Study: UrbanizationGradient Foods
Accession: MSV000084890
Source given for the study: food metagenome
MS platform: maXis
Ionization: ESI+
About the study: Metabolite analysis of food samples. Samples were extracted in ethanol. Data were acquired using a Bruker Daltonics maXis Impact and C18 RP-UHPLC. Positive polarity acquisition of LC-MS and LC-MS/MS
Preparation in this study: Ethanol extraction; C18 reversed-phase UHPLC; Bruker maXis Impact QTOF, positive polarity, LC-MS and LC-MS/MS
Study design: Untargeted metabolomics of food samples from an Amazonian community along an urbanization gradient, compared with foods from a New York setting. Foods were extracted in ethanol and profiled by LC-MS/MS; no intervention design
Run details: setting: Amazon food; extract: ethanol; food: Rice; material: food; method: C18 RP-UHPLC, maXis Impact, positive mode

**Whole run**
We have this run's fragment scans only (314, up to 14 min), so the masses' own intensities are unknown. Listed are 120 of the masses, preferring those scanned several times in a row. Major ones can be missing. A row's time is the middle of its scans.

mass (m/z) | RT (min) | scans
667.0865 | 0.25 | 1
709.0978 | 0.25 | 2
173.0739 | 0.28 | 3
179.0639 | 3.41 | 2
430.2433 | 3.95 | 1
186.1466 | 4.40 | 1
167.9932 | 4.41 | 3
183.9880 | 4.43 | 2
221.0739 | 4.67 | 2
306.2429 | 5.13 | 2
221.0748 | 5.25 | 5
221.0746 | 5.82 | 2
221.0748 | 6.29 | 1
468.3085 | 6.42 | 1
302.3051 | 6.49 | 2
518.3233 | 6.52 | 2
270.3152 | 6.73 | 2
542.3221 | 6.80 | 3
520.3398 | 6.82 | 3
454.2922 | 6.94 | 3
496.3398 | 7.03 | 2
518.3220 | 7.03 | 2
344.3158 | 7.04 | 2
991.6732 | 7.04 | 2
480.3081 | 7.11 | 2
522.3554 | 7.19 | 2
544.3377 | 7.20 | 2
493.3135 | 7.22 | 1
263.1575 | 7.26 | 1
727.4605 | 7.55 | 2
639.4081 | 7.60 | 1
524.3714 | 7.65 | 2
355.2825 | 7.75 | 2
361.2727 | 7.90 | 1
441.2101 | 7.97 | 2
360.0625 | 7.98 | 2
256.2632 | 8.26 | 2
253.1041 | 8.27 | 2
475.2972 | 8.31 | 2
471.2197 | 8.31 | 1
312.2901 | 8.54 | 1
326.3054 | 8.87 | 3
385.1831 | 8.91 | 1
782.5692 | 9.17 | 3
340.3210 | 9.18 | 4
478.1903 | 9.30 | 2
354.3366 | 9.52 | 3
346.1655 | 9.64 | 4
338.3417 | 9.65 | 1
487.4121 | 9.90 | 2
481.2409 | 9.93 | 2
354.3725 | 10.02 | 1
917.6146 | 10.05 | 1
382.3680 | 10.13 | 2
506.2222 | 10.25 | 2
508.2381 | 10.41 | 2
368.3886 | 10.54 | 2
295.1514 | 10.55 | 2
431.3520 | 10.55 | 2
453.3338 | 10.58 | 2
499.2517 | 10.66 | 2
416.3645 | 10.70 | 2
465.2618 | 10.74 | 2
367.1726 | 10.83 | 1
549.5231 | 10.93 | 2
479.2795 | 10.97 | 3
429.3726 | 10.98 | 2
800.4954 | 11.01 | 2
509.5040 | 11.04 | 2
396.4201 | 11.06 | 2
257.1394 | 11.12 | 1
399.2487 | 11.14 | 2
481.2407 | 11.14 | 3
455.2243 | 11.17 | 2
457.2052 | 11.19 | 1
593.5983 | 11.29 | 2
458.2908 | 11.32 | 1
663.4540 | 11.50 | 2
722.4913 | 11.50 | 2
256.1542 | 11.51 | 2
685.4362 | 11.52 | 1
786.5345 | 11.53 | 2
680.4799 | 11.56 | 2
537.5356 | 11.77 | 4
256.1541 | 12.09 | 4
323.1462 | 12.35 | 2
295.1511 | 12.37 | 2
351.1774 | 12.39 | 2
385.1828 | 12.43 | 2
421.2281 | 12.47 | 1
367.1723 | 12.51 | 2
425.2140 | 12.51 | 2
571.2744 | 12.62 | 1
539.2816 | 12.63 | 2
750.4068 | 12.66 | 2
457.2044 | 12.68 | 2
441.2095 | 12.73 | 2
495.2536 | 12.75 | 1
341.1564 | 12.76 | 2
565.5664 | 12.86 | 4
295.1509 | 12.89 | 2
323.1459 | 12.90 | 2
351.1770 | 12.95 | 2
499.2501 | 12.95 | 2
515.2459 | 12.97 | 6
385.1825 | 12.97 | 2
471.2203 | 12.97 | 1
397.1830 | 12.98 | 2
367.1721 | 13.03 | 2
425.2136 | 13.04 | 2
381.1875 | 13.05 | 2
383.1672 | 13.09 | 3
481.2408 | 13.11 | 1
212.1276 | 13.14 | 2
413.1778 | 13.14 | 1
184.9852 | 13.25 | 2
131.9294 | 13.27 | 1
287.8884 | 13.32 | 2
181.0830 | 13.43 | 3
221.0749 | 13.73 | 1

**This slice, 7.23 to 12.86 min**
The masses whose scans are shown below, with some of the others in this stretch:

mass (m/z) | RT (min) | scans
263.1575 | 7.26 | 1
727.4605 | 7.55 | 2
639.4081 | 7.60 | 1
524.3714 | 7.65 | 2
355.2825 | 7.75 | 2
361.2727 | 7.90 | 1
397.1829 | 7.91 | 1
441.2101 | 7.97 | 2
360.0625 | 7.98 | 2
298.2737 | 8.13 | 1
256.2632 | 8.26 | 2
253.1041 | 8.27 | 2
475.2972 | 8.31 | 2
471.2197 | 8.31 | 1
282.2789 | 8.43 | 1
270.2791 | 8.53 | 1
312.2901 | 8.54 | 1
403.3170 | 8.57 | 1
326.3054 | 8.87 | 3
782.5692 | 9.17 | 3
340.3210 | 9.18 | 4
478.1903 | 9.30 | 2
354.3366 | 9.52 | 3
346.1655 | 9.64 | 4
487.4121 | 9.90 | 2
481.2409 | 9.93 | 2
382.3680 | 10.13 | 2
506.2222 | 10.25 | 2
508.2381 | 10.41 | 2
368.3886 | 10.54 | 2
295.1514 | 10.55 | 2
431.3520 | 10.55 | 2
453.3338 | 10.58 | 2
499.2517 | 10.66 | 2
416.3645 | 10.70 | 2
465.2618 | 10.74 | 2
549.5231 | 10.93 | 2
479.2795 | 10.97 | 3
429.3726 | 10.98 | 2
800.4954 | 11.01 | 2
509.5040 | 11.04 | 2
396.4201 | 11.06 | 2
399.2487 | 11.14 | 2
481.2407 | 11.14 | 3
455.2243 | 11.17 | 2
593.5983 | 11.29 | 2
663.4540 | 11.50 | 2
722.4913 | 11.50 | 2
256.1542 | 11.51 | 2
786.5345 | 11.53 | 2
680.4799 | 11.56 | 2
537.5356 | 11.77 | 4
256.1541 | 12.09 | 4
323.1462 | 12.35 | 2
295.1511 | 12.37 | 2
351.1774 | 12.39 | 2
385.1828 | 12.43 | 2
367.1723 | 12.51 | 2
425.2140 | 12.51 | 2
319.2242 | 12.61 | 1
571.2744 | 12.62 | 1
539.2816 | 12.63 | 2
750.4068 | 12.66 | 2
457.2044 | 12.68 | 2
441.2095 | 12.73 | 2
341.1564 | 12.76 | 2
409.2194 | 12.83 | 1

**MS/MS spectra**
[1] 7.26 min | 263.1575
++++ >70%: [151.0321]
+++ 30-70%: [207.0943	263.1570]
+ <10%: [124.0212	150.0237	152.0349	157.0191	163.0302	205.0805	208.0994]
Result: Tentatively N,N-dibutyl-1,3-benzothiazol-2-amine, CCCCN(CCCC)c1nc2ccccc2s1 (C15H22N2S, [M+H]+).
Fragment ions: 124.0212 = C6H6NS+; 151.0321 = C7H7N2S+; 207.0943 = C11H15N2S+; 263.1570 = C15H23N2S+ precursor
Chance of each structure for C15H22N2S [M+H]+: 0.52 N,N-dibutyl-1,3-benzothiazol-2-amine, CCCCN(CCCC)c1nc2ccccc2s1; 0.04 N,N-bis(2-methylpropyl)-1,3-benzothiazol-2-amine, CC(C)CN(CC(C)C)c1nc2ccccc2s1; 0.44 none of these

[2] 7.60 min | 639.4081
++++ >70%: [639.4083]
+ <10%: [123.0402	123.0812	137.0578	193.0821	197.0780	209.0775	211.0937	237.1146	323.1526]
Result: Ion formula probably C33H60NaO10+. Another ion of the same compound would help confirm this.
Fragment ions: 211.0937 = C9H16NaO4+; 639.4083 = C33H60NaO10+ precursor

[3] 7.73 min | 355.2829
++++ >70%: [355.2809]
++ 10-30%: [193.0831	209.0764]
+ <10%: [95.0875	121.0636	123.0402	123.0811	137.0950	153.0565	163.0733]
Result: No confident match or formula.

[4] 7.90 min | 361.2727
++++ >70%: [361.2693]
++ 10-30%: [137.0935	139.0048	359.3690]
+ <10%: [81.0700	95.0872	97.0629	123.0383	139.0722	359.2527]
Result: Ion formula probably C21H38NaO3+. A better scan would help confirm this.

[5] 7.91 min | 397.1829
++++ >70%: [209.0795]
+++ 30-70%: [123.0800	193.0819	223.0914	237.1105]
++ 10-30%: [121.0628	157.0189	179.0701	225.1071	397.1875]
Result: Likely formula C18H30O8 ([M+Na]+, ion C18H30NaO8+). A better scan would help confirm this.
Fragment ions: 121.0628 = C6H10NaO+; 179.0701 = C10H11O3+

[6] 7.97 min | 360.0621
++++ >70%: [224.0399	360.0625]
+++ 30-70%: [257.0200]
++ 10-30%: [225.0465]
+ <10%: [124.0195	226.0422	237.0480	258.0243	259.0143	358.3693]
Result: Ion formula probably C20H14N3S2+.
Fragment ions: 224.0399 = C13H8N2S+•; 237.0480 = C14H9N2S+; 257.0200 = C13H9N2S2+; 360.0625 = C20H14N3S2+ precursor

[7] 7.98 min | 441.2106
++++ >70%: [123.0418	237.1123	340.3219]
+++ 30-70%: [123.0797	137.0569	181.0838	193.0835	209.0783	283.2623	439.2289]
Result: Unassigned.

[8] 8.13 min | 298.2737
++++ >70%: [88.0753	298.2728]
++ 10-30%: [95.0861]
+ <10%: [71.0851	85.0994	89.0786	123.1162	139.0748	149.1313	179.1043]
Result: Likely formula C18H35NO2 ([M+H]+, ion C18H36NO2+). A better scan would help confirm this.
Fragment ions: 71.0851 = C5H11+; 88.0753 = C4H10NO+; 95.0861 = C7H11+; 123.1162 = C9H15+; 139.0748 = C8H11O2+; 149.1313 = C11H17+; 298.2728 = C18H36NO2+ precursor
Chance of each structure for C18H35NO2 [M+H]+: 0.11 1-morpholin-4-yltetradecan-1-one, CCCCCCCCCCCCCC(=O)N1CCOCC1; 0.03 N-acetylhexadecanamide, CCCCCCCCCCCCCCCC(=O)NC(C)=O; 0.86 none of these

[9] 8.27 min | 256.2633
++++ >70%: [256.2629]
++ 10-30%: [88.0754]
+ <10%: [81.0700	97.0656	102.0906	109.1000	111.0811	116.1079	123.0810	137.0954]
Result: Likely formula C16H33NO ([M+H]+, ion C16H34NO+).

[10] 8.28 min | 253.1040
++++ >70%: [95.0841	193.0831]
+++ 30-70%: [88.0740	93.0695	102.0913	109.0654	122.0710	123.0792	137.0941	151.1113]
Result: Ion formula probably C11H18NaO5+. A better scan would help confirm this.
Fragment ions: 93.0695 = C7H9+; 109.0654 = C7H9O+; 137.0941 = C7H14NaO+; 151.1113 = C10H15O+

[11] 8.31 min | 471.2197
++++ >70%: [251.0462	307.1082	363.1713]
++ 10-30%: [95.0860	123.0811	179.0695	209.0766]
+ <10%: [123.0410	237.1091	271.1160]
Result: Small ions: 95.0860 C7H11+.

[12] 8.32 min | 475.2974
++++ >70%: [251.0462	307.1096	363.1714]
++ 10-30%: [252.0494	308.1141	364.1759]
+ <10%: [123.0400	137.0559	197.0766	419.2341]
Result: Likely formula C28H43O4P ([M+H]+, ion C28H44O4P+). Likely class: Organic phosphoric acids and derivatives.
Fragment ions: 251.0462 = C12H12O4P+; 307.1096 = C16H20O4P+; 363.1714 = C20H28O4P+; 419.2341 = C24H36O4P+

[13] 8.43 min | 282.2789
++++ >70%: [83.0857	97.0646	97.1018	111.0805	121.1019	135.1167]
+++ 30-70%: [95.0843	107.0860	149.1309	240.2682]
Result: Likely formula C18H35NO ([M+H]+, ion C18H36NO+).
Fragment ions: 83.0857 = C6H11+; 97.0646 = C6H9O+; 97.1018 = C7H13+; 107.0860 = C8H11+; 111.0805 = C7H11O+; 121.1019 = C9H13+; 135.1167 = C10H15+; 240.2682 = C16H34N+

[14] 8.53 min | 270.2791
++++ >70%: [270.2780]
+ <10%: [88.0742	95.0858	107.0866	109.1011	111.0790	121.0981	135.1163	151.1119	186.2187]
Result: Ion formula probably C17H36NO+. A better scan would help confirm this.

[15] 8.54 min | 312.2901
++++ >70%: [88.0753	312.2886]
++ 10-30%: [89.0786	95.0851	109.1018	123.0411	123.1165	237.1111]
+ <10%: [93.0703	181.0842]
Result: Composition C19H38NO2+; not identified further. A better scan would help confirm this.
Fragment ions: 88.0753 = C4H10NO+; 93.0703 = C7H9+; 95.0851 = C7H11+; 109.1018 = C8H13+; 123.1165 = C9H15+; 312.2886 = C19H38NO2+ precursor

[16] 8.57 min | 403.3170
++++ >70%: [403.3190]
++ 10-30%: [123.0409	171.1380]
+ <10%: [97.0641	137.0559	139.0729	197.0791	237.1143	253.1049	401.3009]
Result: Small ions: 171.1380 C10H19O2+.

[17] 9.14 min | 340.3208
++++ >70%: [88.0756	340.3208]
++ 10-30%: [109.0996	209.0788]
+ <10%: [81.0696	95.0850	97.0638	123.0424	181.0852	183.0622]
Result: Composition C21H42NO2+; not identified further. A better scan would help confirm this.
Fragment ions: 81.0696 = C6H9+; 88.0756 = C4H10NO+; 95.0850 = C7H11+; 97.0638 = C6H9O+; 340.3208 = C21H42NO2+ precursor

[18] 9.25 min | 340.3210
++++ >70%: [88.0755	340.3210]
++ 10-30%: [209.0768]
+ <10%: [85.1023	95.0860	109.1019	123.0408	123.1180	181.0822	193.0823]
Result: Composition C21H42NO2+; not identified further. A better scan would help confirm this.
Fragment ions: 88.0755 = C4H10NO+; 95.0860 = C7H11+; 109.1019 = C8H13+; 340.3210 = C21H42NO2+ precursor

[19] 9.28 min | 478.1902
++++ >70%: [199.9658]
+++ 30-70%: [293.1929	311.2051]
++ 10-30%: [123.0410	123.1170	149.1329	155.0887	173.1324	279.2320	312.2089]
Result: Small ions: 173.1324 C13H17+, 123.1170 C9H15+.

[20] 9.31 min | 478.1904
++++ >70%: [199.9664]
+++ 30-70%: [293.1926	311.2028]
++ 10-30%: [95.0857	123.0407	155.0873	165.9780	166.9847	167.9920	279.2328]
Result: Small ions: 95.0857 C7H11+.

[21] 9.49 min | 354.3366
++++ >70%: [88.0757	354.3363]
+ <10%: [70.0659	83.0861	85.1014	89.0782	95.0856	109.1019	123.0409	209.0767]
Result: Likely formula C22H43NO2 ([M+H]+, ion C22H44NO2+).
Fragment ions: 85.1014 = C6H13+; 88.0757 = C4H10NO+; 95.0856 = C7H11+; 354.3363 = C22H44NO2+ precursor
Chance of each structure for C22H43NO2 [M+H]+: 0.27 1-morpholin-4-yloctadecan-1-one, CCCCCCCCCCCCCCCCCC(=O)N1CCOCC1; 0.73 none of these

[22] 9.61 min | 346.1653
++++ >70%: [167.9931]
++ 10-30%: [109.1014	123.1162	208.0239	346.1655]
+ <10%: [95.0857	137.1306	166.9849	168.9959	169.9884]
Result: Small ions: 123.1162 C9H15+, 109.1014 C8H13+, 95.0857 C7H11+.

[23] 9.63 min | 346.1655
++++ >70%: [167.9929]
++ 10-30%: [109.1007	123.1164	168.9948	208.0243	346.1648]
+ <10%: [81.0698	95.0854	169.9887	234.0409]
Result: Ion formula probably C19H24NO5+. The call may need more than this one scan.
Fragment ions: 81.0698 = C6H9+; 95.0854 = C7H11+; 109.1007 = C8H13+; 123.1164 = C9H15+; 208.0243 = C9H6NO5+; 346.1648 = C19H24NO5+ precursor

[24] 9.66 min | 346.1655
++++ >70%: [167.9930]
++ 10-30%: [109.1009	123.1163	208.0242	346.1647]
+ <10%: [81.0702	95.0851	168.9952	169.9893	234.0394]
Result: Ion formula probably C19H24NO5+. The call may need more than this one scan.
Fragment ions: 81.0702 = C6H9+; 95.0851 = C7H11+; 109.1009 = C8H13+; 123.1163 = C9H15+; 208.0242 = C9H6NO5+; 234.0394 = C11H8NO5+; 346.1647 = C19H24NO5+ precursor

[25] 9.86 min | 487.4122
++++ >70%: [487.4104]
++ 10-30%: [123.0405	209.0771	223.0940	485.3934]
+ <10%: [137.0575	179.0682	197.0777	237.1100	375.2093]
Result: Unknown.

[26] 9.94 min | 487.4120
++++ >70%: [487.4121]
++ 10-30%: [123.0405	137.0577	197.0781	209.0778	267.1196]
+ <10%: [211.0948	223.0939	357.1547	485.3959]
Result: No annotation.

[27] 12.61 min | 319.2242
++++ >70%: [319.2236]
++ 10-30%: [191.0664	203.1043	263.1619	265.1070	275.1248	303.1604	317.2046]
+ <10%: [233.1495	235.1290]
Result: Ion formula probably C18H32NaO3+.

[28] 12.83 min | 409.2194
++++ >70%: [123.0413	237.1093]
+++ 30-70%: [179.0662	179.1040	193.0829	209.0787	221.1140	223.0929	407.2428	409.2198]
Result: Ion formula probably C20H34NaO7+. The call may need more than this one scan.
Fragment ions: 179.1040 = C9H16NaO2+; 221.1140 = C11H18NaO3+; 223.0929 = C10H16NaO4+; 409.2198 = C20H34NaO7+ precursor

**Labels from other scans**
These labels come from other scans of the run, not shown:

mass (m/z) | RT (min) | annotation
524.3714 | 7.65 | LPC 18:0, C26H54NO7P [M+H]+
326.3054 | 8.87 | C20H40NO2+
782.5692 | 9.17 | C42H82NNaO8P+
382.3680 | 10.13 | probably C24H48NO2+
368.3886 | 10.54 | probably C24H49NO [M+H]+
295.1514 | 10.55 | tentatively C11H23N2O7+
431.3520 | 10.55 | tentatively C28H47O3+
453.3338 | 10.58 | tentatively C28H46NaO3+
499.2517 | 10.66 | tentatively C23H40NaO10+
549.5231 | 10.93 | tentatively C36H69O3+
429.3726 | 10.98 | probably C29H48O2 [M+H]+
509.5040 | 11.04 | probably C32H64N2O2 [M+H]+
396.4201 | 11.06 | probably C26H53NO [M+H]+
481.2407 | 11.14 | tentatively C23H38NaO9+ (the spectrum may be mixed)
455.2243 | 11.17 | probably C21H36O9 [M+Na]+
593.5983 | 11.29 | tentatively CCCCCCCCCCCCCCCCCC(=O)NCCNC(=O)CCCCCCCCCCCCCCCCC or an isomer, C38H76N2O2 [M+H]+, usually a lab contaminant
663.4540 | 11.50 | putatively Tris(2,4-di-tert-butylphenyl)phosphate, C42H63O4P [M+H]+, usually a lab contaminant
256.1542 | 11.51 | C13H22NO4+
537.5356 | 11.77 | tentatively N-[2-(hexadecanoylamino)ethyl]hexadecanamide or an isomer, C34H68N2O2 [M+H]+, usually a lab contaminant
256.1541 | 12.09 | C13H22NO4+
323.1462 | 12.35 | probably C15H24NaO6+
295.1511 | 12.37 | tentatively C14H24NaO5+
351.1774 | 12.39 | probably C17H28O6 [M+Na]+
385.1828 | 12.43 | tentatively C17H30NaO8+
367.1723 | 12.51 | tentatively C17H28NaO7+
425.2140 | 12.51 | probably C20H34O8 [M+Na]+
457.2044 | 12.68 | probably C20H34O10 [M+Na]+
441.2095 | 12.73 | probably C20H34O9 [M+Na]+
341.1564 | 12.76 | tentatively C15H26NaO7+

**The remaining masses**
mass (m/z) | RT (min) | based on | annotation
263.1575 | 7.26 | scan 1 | tentatively N,N-dibutyl-1,3-benzothiazol-2-amine, C15H22N2S [M+H]+, usually a lab contaminant
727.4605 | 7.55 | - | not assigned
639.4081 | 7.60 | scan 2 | tentatively C33H60NaO10+
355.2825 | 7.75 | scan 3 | not assigned
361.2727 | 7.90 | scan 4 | tentatively C21H38NaO3+
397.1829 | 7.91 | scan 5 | probably C18H30O8 [M+Na]+
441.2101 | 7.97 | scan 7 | not assigned
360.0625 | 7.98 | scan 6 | tentatively C20H14N3S2+
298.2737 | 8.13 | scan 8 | probably C18H35NO2 [M+H]+
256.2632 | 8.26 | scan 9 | probably C16H33NO [M+H]+
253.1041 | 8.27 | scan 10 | tentatively C11H18NaO5+
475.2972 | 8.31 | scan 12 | probably C28H43O4P [M+H]+
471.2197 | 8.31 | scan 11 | not assigned
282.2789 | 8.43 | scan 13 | probably C18H35NO [M+H]+
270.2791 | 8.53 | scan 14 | tentatively C17H36NO+
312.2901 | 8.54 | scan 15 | probably C19H38NO2+
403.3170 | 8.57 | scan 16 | not assigned
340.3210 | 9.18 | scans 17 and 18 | probably C21H42NO2+
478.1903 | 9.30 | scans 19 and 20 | not assigned
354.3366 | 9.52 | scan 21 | probably C22H43NO2 [M+H]+
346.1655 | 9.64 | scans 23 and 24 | tentatively C19H24NO5+
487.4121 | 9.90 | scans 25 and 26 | not assigned
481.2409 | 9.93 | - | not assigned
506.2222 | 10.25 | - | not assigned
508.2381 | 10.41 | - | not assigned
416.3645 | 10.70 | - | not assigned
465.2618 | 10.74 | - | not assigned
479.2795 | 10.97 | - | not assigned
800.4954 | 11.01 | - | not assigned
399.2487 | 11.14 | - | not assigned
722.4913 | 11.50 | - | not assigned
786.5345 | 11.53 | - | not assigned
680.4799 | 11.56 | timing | probably [M+NH4]+ of the molecule that gives 663.4540 (putatively Tris(2,4-di-tert-butylphenyl)phosphate), usually a lab contaminant
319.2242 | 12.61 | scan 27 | tentatively C18H32NaO3+
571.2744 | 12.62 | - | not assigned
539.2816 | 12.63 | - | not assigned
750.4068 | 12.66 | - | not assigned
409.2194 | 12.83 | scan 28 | tentatively C20H34NaO7+

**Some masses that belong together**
- At 11.50 min, 2 masses probably come from one molecule, putatively Tris(2,4-di-tert-butylphenyl)phosphate (C42H63O4P), usually a lab contaminant: 663.4540 [M+H]+ and 680.4799 [M+NH4]+.